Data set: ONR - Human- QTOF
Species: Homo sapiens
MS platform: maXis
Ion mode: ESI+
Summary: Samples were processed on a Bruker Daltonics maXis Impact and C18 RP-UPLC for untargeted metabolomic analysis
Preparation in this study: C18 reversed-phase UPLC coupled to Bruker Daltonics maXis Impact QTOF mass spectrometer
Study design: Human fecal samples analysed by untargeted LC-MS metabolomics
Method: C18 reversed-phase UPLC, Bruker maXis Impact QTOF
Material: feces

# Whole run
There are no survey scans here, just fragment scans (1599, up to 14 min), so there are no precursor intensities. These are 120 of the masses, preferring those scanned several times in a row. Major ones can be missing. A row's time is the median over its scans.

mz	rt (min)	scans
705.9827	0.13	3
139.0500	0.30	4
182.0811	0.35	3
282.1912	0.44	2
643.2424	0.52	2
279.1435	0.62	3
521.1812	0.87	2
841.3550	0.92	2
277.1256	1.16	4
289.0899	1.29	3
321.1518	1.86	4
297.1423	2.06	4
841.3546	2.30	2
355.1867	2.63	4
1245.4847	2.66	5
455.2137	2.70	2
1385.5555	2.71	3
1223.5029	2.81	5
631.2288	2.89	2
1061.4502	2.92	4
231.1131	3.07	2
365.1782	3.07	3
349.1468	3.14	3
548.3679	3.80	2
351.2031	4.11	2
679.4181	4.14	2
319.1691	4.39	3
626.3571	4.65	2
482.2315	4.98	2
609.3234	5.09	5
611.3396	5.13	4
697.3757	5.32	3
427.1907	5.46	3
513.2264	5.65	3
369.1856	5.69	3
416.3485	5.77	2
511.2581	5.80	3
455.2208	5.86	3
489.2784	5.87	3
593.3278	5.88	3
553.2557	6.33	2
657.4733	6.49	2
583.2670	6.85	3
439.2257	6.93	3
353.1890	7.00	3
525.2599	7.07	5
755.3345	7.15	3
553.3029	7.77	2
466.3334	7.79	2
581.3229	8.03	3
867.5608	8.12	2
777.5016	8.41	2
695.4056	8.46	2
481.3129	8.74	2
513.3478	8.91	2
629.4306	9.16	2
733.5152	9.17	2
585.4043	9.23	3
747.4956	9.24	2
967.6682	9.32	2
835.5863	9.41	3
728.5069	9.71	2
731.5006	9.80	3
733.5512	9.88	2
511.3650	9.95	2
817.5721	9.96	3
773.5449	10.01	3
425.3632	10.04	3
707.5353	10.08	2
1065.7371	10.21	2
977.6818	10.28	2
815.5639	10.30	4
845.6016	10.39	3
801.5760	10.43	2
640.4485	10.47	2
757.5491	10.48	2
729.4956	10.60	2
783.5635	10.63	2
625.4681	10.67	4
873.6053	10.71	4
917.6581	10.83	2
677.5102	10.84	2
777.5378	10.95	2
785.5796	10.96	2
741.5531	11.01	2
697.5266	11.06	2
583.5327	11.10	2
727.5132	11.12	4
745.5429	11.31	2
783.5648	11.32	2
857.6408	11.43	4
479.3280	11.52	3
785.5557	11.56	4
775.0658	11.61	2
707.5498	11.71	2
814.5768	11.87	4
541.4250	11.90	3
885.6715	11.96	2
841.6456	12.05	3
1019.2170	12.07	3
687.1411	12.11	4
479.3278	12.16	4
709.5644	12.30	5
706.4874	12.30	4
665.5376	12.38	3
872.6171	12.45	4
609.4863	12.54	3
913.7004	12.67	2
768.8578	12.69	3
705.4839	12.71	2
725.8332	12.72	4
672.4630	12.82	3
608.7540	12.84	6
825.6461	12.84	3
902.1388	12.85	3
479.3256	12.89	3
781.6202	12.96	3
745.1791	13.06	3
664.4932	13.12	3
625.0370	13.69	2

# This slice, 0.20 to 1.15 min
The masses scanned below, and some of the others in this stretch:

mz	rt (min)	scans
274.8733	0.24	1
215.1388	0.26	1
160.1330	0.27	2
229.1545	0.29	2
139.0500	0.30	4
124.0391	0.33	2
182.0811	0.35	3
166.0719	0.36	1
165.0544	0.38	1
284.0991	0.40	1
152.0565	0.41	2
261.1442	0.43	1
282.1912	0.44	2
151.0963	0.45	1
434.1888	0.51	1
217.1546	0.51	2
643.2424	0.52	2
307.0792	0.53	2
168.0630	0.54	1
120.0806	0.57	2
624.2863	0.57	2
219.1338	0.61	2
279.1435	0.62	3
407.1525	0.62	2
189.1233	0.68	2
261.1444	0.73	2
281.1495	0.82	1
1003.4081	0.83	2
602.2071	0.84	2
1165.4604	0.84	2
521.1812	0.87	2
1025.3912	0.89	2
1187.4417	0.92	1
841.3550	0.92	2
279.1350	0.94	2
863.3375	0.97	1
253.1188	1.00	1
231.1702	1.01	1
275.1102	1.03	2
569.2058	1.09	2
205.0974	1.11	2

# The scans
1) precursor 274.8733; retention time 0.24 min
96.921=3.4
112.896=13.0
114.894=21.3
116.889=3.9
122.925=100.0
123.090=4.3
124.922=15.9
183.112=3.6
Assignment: Reads as inorganic or metal-containing ion.

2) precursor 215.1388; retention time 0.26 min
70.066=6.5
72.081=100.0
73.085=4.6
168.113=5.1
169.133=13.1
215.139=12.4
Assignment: Ion C10H19N2O3+, likely [M+H]+ of C10H18N2O3; structure open. Class: Carboxylic acids and derivatives.
Assigned peaks: m/z 70.066 C4H8N+ (C6H11NO3 lost) | m/z 72.081 C4H10N+ (C6H9NO3 lost) | m/z 169.133 C9H17N2O+ (CH2O2 lost) | m/z 215.139 C10H19N2O3+ (precursor)

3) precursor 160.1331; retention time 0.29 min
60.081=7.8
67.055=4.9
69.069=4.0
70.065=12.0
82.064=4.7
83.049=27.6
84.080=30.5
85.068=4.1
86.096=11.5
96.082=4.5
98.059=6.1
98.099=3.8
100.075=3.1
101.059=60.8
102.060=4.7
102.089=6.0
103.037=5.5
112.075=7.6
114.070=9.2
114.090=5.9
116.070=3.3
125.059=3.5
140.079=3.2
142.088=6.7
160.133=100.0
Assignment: Composition C8H18NO2+; not identified further.
Assigned peaks: m/z 60.081 C3H10N+ (C5H8O2 lost) | m/z 67.055 C5H7+ | m/z 69.069 C5H9+ (C3H9NO2 lost) | m/z 70.065 C4H8N+ (C4H10O2 lost) | m/z 82.064 C5H8N+ | m/z 83.049 C5H7O+ | m/z 84.080 C5H10N+ (C3H8O2 lost) | m/z 86.096 C5H12N+ (C3H6O2 lost) | m/z 96.082 C6H10N+ | m/z 98.059 C5H8NO+ | m/z 100.075 C5H10NO+ (C3H8O lost) | m/z 101.059 C5H9O2+ (C3H9N lost) | m/z 112.075 C6H10NO+ | m/z 114.090 C6H12NO+ (C2H6O lost) | m/z 116.070 C5H10NO2+ (C3H8 lost) | m/z 160.133 C8H18NO2+ (precursor)
Chance of each structure for C8H18NO2 [M]+: 31% (2-hydroxy-4-oxopentyl)-trimethylazanium, CC(=O)CC(O)C[N+](C)(C)C | 69% something else

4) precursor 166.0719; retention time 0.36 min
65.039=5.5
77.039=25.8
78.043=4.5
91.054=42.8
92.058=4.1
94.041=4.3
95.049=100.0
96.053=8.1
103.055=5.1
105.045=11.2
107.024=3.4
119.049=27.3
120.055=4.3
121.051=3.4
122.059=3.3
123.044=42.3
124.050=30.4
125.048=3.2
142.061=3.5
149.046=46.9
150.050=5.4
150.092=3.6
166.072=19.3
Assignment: Ion C6H8N5O+, likely [M+H]+ of C6H7N5O; structure open.

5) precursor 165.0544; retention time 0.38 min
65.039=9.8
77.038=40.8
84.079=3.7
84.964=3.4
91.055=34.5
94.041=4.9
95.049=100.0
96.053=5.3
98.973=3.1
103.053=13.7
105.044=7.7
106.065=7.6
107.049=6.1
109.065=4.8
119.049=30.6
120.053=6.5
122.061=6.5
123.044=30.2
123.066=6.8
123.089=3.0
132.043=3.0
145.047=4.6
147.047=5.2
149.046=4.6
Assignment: Composition C9H9O3+; not identified further.
Assigned peaks: m/z 65.039 C5H5+ (C4H4O3 lost) | m/z 77.038 C6H5+ (C3H4O3 lost) | m/z 91.055 C7H7+ (C2H2O3 lost) | m/z 95.049 C6H7O+ (C3H2O2 lost) | m/z 103.053 C8H7+ (CH2O3 lost) | m/z 107.049 C7H7O+ (C2H2O2 lost) | m/z 109.065 C7H9O+ (C2O2 lost) | m/z 119.049 C8H7O+ (CH2O2 lost) | m/z 123.044 C7H7O2+ (C2H2O lost)

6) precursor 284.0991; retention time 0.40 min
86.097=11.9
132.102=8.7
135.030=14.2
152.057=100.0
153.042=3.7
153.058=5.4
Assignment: [M+H]+ of C10H13N5O5; a weak lead is Guanosine, Nc1nc2c(ncn2C2OC(CO)C(O)C2O)c(=O)[nH]1 or something close to it.
Assigned peaks: m/z 152.057 C5H6N5O+ (C5H8O4 lost)
Chance of each structure for C10H13N5O5 [M+H]+: 13% Guanosine, Nc1nc2c(ncn2C2OC(CO)C(O)C2O)c(=O)[nH]1 | 5% Crotonoside, Nc1nc(O)nc2c1ncn2C1OC(CO)C(O)C1O | 82% something else

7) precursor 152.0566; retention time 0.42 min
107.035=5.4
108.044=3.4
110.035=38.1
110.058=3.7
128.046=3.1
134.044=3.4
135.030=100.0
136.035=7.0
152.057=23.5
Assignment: Composition C5H6N5O+; not identified further.
Assigned peaks: m/z 107.035 C4H3N4+ (CH3NO lost) | m/z 110.035 C4H4N3O+ (CH2N2 lost) | m/z 135.030 C5H3N4O+ (NH3 lost) | m/z 152.057 C5H6N5O+ (precursor)

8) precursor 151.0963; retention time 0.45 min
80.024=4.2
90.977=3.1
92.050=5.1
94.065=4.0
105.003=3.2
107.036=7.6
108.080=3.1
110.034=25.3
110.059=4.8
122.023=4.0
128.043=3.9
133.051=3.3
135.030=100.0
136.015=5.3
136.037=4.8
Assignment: Ion formula probably C6H15O4+. Much of the strong signal is not assigned to this ion.

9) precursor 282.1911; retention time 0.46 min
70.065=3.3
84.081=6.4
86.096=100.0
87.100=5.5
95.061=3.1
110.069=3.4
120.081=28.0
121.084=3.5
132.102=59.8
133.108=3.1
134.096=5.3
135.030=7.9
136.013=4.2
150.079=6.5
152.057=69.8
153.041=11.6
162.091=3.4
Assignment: Ion C12H28NO6+, likely [M+H]+ of C12H27NO6; structure open. This scan alone may not settle the call.
Assigned peaks: m/z 84.081 C5H10N+ | m/z 86.096 C5H12N+ (C7H16O6 lost) | m/z 120.081 C8H10N+ | m/z 132.102 C6H14NO2+ (C6H14O4 lost) | m/z 134.096 C9H12N+ | m/z 135.030 C4H7O5+ | m/z 152.057 C4H10NO5+ (C8H18O lost) | m/z 153.041 C4H9O6+ (C8H19N lost)
Chance of each structure for C12H27NO6 [M+H]+: 10% OCCOCCOCCOCCN(CCO)CCO | 5% OCCOCCNCCOCCOCCOCCO | 85% something else

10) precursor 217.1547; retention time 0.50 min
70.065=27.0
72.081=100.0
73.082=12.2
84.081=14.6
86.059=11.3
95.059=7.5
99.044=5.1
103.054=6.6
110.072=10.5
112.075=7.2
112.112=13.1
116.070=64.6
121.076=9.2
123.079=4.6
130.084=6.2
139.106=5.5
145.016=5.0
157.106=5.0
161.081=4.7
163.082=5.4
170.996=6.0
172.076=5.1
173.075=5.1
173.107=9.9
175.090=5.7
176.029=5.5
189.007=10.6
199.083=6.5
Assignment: Ion C10H21N2O3+, likely [M+H]+ of C10H20N2O3; structure open.
Assigned peaks: m/z 70.065 C4H8N+ (C6H13NO3 lost) | m/z 72.081 C4H10N+ (C6H11NO3 lost) | m/z 84.081 C5H10N+ (C5H11NO3 lost) | m/z 86.059 C4H8NO+ (C6H13NO2 lost) | m/z 95.059 C5H7N2+ | m/z 99.044 C5H7O2+ (C5H14N2O lost) | m/z 103.054 C8H7+ | m/z 112.075 C6H10NO+ (C4H11NO2 lost) | m/z 112.112 C7H14N+ (C3H7NO3 lost) | m/z 116.070 C5H10NO2+ (C5H11NO lost) | m/z 121.076 C7H9N2+ | m/z 123.079 C8H11O+

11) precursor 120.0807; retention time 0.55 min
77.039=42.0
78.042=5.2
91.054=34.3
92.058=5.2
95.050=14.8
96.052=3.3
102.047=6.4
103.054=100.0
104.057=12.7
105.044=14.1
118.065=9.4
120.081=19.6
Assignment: Composition C8H10N+; not identified further.
Assigned peaks: m/z 77.039 C6H5+ (C2H5N lost) | m/z 91.054 C7H7+ (CH3N lost) | m/z 103.054 C8H7+ (NH3 lost) | m/z 120.081 C8H10N+ (precursor)

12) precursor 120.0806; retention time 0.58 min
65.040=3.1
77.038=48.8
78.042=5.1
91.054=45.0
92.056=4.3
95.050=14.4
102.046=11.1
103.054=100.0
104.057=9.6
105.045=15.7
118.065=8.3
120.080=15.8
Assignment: Composition C8H10N+; not identified further.
Assigned peaks: m/z 77.038 C6H5+ (C2H5N lost) | m/z 91.054 C7H7+ (CH3N lost) | m/z 103.054 C8H7+ (NH3 lost) | m/z 120.080 C8H10N+ (precursor)

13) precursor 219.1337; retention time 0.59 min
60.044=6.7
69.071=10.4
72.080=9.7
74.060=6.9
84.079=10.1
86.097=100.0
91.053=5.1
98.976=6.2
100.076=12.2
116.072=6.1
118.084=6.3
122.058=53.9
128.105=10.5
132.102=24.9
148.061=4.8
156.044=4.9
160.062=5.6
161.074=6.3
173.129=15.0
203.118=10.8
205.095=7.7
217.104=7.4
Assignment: Ion C9H19N2O4+, likely [M+H]+ of C9H18N2O4; structure open.
Assigned peaks: m/z 60.044 C2H6NO+ (C7H13NO3 lost) | m/z 69.071 C5H9+ (C4H10N2O4 lost) | m/z 72.080 C4H10N+ (C5H9NO4 lost) | m/z 74.060 C3H8NO+ (C6H11NO3 lost) | m/z 84.079 C5H10N+ (C4H9NO4 lost) | m/z 86.097 C5H12N+ (C4H7NO4 lost) | m/z 91.053 C7H7+ | m/z 100.076 C5H10NO+ (C4H9NO3 lost) | m/z 116.072 C5H10NO2+ (C4H9NO2 lost) | m/z 118.084 C5H12NO2+ (C4H7NO2 lost) | m/z 122.058 C7H8NO+ | m/z 128.105 C7H14NO+ (C2H5NO3 lost) | m/z 132.102 C6H14NO2+ (C3H5NO2 lost) | m/z 148.061 C5H10NO4+ (C4H9N lost) | m/z 160.062 C6H10NO4+ (C3H9N lost) | m/z 173.129 C8H17N2O2+ (CH2O2 lost)
Chance of each structure for C9H18N2O4 [M+H]+: 17% Serylleucine, CC(C)CC(NC(=O)C(N)CO)C(=O)O | 83% something else

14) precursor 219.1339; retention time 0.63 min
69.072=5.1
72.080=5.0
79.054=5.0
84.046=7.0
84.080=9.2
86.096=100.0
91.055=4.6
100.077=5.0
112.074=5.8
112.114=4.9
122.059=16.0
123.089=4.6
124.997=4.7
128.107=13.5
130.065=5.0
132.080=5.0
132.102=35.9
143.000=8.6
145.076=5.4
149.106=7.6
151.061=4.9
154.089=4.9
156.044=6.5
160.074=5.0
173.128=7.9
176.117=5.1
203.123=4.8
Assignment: Ion C9H19N2O4+, likely [M+H]+ of C9H18N2O4; structure open.
Assigned peaks: m/z 72.080 C4H10N+ (C5H9NO4 lost) | m/z 79.054 C6H7+ | m/z 84.046 C4H6NO+ (C5H13NO3 lost) | m/z 84.080 C5H10N+ (C4H9NO4 lost) | m/z 86.096 C5H12N+ (C4H7NO4 lost) | m/z 91.055 C7H7+ | m/z 100.077 C5H10NO+ (C4H9NO3 lost) | m/z 112.114 C7H14N+ (C2H5NO4 lost) | m/z 122.059 C7H8NO+ | m/z 128.107 C7H14NO+ (C2H5NO3 lost) | m/z 130.065 C9H8N+ | m/z 132.102 C6H14NO2+ (C3H5NO2 lost) | m/z 173.128 C8H17N2O2+ (CH2O2 lost)
Chance of each structure for C9H18N2O4 [M+H]+: 10% Serylleucine, CC(C)CC(NC(=O)C(N)CO)C(=O)O | 3% Ser-Ile, CCC(C)C(NC(=O)C(N)CO)C(=O)O | 87% something else

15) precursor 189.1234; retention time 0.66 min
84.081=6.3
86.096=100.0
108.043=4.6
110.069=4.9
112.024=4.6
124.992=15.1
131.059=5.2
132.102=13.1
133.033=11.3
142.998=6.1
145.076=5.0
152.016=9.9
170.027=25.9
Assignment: Ion C8H17N2O3+, likely [M+H]+ of C8H16N2O3; structure open.
Assigned peaks: m/z 84.081 C5H10N+ (C3H7NO3 lost) | m/z 86.096 C5H12N+ (C3H5NO3 lost) | m/z 108.043 C6H6NO+ | m/z 132.102 C6H14NO2+ (C2H3NO lost)
Chance of each structure for C8H16N2O3 [M+H]+: 14% Gly-Leu, CC(C)CC(NC(=O)CN)C(=O)O | 11% Gly-Ile, CCC(C)C(NC(=O)CN)C(=O)O | 75% something else

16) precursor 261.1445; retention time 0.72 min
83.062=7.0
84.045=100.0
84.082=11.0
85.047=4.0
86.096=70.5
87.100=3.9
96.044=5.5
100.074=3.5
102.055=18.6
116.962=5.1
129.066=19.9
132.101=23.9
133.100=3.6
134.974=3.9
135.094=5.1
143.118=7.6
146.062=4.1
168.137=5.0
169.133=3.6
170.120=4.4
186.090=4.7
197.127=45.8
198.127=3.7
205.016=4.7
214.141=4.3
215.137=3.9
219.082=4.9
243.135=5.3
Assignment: Ion C11H21N2O5+, likely [M+H]+ of C11H20N2O5; structure open. Class: Carboxylic acids and derivatives.
Assigned peaks: m/z 84.045 C4H6NO+ (C7H15NO4 lost) | m/z 84.082 C5H10N+ (C6H11NO5 lost) | m/z 86.096 C5H12N+ (C6H9NO5 lost) | m/z 96.044 C5H6NO+ (C6H15NO4 lost) | m/z 102.055 C4H8NO2+ (C7H13NO3 lost) | m/z 129.066 C5H9N2O2+ (C6H12O3 lost) | m/z 132.101 C6H14NO2+ (C5H7NO3 lost) | m/z 143.118 C7H15N2O+ (C4H6O4 lost) | m/z 168.137 C10H18NO+ (CH3NO4 lost) | m/z 197.127 C10H17N2O2+ (CH2O2 + H2O lost) | m/z 243.135 C11H19N2O4+ (H2O lost)
Chance of each structure for C11H20N2O5 [M+H]+: 43% glutamylisoleucine, CCC(C)C(NC(=O)C(N)CCC(=O)O)C(=O)O | 3% Glu-Leu, CC(C)CC(NC(=O)C(N)CCC(=O)O)C(=O)O | 3% gamma-Glu-Ile, CCC(C)C(NC(=O)CCC(N)C(=O)O)C(=O)O | 51% something else

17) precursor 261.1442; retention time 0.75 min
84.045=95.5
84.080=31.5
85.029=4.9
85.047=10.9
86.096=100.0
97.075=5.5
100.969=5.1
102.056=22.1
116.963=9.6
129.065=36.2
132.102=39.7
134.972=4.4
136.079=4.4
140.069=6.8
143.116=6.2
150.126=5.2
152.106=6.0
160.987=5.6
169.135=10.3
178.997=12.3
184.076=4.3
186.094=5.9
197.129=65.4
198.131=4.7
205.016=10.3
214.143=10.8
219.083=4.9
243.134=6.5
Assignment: Ion C11H21N2O5+, likely [M+H]+ of C11H20N2O5; structure open. Class: Carboxylic acids and derivatives.
Assigned peaks: m/z 84.045 C4H6NO+ (C7H15NO4 lost) | m/z 84.080 C5H10N+ (C6H11NO5 lost) | m/z 85.029 C4H5O2+ (C7H16N2O3 lost) | m/z 86.096 C5H12N+ (C6H9NO5 lost) | m/z 97.075 C5H9N2+ (C6H12O5 lost) | m/z 102.056 C4H8NO2+ (C7H13NO3 lost) | m/z 129.065 C5H9N2O2+ (C6H12O3 lost) | m/z 132.102 C6H14NO2+ (C5H7NO3 lost) | m/z 140.069 C7H10NO2+ (C4H11NO3 lost) | m/z 150.126 C10H16N+ (CH5NO5 lost) | m/z 152.106 C9H14NO+ (C2H7NO4 lost) | m/z 169.135 C9H17N2O+ (C2H4O4 lost) | m/z 197.129 C10H17N2O2+ (CH2O2 + H2O lost) | m/z 243.134 C11H19N2O4+ (H2O lost)
Chance of each structure for C11H20N2O5 [M+H]+: 50% Glu-Leu, CC(C)CC(NC(=O)C(N)CCC(=O)O)C(=O)O | 4% glutamylisoleucine, CCC(C)C(NC(=O)C(N)CCC(=O)O)C(=O)O | 46% something else

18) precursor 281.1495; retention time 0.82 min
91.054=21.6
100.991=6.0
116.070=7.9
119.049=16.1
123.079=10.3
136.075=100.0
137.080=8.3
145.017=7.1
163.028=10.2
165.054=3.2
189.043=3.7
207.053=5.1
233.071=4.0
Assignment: [M+H]+ of C14H20N2O4; a weak lead is Tyrosyl-Valine, CC(C)C(NC(=O)C(N)Cc1ccc(O)cc1)C(=O)O or something close to it.
Assigned peaks: m/z 91.054 C7H7+ (C7H14N2O4 lost) | m/z 116.070 C5H10NO2+ (C9H11NO2 lost) | m/z 119.049 C8H7O+ (C6H14N2O3 lost) | m/z 123.079 C8H11O+ (C6H10N2O3 lost) | m/z 136.075 C8H10NO+ (C6H11NO3 lost)

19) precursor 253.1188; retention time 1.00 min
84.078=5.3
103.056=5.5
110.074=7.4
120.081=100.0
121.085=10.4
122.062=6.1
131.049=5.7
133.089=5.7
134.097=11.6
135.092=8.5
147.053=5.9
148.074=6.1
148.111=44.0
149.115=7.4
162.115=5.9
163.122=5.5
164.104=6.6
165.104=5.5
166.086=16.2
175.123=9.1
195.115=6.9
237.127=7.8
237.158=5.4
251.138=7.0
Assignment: [M+H]+ of C12H16N2O4; a weak lead is Ser-phe, NC(CO)C(=O)NC(Cc1ccccc1)C(=O)O or something close to it. Class: Carboxylic acids and derivatives.
Assigned peaks: m/z 103.056 C8H7+ (C4H10N2O4 lost) | m/z 120.081 C8H10N+ (C4H7NO4 lost) | m/z 122.062 C7H8NO+ (C5H9NO3 lost) | m/z 131.049 C9H7O+ (C3H10N2O3 lost) | m/z 134.097 C9H12N+ (C3H5NO4 lost) | m/z 135.092 C8H11N2+ (C4H6O4 lost) | m/z 148.074 C9H10NO+ (C3H7NO3 lost) | m/z 148.111 C10H14N+ (C2H3NO4 lost) | m/z 163.122 C10H15N2+ (C2H2O4 lost) | m/z 165.104 C9H13N2O+ (C3H4O3 lost) | m/z 166.086 C9H12NO2+ (C3H5NO2 lost) | m/z 175.123 C11H15N2+ (CH2O4 lost)
Chance of each structure for C12H16N2O4 [M+H]+: 38% Ser-phe, NC(CO)C(=O)NC(Cc1ccccc1)C(=O)O | 3% H-Phe-Ser-OH, NC(Cc1ccccc1)C(=O)NC(CO)C(=O)O | 59% something else

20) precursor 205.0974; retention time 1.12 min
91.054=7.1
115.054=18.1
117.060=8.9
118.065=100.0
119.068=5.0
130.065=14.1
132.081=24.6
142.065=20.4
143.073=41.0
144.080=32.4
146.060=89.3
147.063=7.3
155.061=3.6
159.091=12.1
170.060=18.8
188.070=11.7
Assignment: [M+H]+ of C11H12N2O2, probably Tryptophan, NC(Cc1c[nH]c2ccccc12)C(=O)O.
Assigned peaks: m/z 91.054 C7H7+ (C4H6N2O2 lost) | m/z 115.054 C9H7+ (C2H6N2O2 lost) | m/z 118.065 C8H8N+ from *c1c[nH]c2ccccc12 | m/z 130.065 C9H8N+ indolylmethyl (quinolinium) | m/z 132.081 C9H10N+ from *Cc1c[nH]c2ccccc12 | m/z 142.065 C10H8N+ (CH5NO2 lost) | m/z 144.080 C10H10N+ (CH3NO2 lost) | m/z 146.060 C9H8NO+ (C2H5NO lost) | m/z 159.091 C10H11N2+ tryptophan immonium | m/z 170.060 C11H8NO+ (H2O + NH3 lost) | m/z 188.070 C11H10NO2+ (NH3 lost)
Chance of each structure for C11H12N2O2 [M+H]+: 72% Tryptophan, NC(Cc1c[nH]c2ccccc12)C(=O)O | 28% something else

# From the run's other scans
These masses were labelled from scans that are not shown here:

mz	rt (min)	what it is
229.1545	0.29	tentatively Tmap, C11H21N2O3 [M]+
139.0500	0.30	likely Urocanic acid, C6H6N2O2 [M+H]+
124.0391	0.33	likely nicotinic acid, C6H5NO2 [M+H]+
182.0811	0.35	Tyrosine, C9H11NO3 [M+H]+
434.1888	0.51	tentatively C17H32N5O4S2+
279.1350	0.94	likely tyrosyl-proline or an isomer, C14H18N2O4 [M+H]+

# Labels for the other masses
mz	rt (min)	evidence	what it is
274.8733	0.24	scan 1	probably an inorganic or metal-containing ion
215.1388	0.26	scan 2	probably C10H18N2O3 [M+H]+
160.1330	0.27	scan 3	C8H18NO2+
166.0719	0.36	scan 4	probably C6H7N5O [M+H]+
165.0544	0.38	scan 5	C9H9O3+
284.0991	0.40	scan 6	tentatively Guanosine or an isomer, C10H13N5O5 [M+H]+
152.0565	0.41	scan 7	C5H6N5O+
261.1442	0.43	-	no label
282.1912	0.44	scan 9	probably C12H27NO6 [M+H]+
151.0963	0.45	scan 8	tentatively C6H15O4+ (the spectrum may be mixed)
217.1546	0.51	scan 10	probably C10H20N2O3 [M+H]+
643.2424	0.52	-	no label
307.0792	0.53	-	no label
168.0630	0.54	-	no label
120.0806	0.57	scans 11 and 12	C8H10N+
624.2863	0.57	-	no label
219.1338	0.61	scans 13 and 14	probably C9H18N2O4 [M+H]+
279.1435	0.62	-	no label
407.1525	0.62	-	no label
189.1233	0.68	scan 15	probably C8H16N2O3 [M+H]+
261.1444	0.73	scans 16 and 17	probably C11H20N2O5 [M+H]+
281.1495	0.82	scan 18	tentatively Tyrosyl-Valine or an isomer, C14H20N2O4 [M+H]+
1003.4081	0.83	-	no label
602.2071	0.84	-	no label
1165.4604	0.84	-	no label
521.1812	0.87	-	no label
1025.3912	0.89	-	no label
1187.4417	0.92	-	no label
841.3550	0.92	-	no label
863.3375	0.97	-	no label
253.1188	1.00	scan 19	tentatively Ser-phe or an isomer, C12H16N2O4 [M+H]+
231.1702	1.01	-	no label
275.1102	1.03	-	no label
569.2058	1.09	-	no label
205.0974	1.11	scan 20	likely Tryptophan, C11H12N2O2 [M+H]+